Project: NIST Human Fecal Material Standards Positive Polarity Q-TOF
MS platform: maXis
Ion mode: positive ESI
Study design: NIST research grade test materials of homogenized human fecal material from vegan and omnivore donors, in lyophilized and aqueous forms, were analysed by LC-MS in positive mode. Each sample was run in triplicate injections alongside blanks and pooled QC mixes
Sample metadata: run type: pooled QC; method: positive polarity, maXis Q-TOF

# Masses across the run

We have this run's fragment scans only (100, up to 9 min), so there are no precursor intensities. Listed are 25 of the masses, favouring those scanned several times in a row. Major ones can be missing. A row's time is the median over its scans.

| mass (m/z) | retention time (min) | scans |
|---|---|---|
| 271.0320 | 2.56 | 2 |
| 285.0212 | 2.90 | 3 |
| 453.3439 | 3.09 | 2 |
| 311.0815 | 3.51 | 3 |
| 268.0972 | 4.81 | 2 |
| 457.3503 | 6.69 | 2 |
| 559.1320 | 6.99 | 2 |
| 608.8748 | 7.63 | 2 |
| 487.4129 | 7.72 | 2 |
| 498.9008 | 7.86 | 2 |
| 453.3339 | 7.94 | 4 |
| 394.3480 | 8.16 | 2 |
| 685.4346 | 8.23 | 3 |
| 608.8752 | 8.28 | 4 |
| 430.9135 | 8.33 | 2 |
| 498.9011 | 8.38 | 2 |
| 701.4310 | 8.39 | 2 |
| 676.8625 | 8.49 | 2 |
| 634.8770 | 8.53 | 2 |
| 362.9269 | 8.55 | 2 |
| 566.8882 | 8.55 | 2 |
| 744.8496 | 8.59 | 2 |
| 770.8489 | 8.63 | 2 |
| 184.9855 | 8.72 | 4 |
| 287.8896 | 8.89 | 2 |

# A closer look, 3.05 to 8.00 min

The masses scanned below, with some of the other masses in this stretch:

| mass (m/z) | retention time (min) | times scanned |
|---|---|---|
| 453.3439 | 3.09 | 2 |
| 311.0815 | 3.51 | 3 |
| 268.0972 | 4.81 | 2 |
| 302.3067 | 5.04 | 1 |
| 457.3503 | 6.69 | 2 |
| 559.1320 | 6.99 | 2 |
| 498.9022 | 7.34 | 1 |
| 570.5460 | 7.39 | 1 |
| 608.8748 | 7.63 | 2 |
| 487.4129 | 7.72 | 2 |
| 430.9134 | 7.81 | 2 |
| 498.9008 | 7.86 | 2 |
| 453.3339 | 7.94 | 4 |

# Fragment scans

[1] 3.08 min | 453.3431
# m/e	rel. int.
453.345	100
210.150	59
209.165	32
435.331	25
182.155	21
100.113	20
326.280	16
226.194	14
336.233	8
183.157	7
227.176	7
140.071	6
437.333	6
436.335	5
Best ion formula, uncertain: C24H45N4O4+. Estimated probability 0.76.
Assigned peaks:
  100.113 C6H14N+
  140.071 C7H10NO2+
  209.165 C12H21N2O+
  210.150 C12H20NO2+
  435.331 C24H43N4O3+ loss of H2O
  453.345 C24H45N4O4+ (precursor)

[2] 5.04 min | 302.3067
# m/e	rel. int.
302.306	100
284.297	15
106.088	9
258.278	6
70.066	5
Ion C18H40NO2+, likely [M+H]+ of C18H39NO2; structure open.

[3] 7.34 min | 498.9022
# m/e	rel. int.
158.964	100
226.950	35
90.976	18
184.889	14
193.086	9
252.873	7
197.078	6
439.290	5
Likely salt cluster ion. Estimated probability 0.96.

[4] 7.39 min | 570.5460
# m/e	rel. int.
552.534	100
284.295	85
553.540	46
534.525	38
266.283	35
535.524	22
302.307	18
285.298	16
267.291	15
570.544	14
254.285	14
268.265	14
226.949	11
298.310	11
Tentatively the lipid Cer 35:0;O3 (C35H71NO4, [M+H]+). Estimated probability 0.51.
Assigned peaks:
  254.285 C17H36N+
  266.283 C18H36N+
  284.295 C18H38NO+
  298.310 C19H40NO+
  302.307 C18H40NO2+
  534.525 C35H68NO2+ loss of 2 H2O
  552.534 C35H70NO3+ loss of H2O
  570.544 C35H72NO4+ (precursor)

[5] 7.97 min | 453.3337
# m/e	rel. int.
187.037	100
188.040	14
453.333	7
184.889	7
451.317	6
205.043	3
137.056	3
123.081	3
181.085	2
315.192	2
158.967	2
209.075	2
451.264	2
Best ion formula, uncertain: C28H46NaO3+. Estimated probability 0.58.
Ranked candidates for C28H46O3 [M+Na]+:
  0.11 Cc1c(O)cc2c(c1C=O)OC(C)(CCCC(C)CCCC(C)CCCC(C)C)CC2
  0.10 Cc1cc(O)c(C=O)c2c1OC(C)(CCCC(C)CCCC(C)CCCC(C)C)CC2
  0.06 CC(=O)c1c(O)ccc2c1OC(C)(CCCC(C)CCCC(C)CCCC(C)C)CC2
  0.04 CC(=O)c1cc2c(cc1O)OC(C)(CCCC(C)CCCC(C)CCCC(C)C)CC2
  0.69 other

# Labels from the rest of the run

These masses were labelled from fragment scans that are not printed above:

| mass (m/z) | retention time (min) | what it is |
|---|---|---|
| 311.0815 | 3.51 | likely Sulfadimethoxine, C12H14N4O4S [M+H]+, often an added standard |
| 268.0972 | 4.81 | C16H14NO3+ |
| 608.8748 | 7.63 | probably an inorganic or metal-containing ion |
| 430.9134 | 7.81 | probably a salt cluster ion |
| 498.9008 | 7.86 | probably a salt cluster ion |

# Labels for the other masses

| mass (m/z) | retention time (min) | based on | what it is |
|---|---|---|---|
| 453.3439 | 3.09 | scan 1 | tentatively C24H45N4O4+ |
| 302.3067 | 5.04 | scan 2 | probably C18H39NO2 [M+H]+ |
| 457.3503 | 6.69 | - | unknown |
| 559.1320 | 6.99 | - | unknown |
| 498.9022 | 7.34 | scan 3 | probably a salt cluster ion |
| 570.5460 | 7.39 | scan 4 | tentatively Cer 35:0;O3, C35H71NO4 [M+H]+ |
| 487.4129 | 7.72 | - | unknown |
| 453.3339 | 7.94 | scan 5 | tentatively C28H46NaO3+ |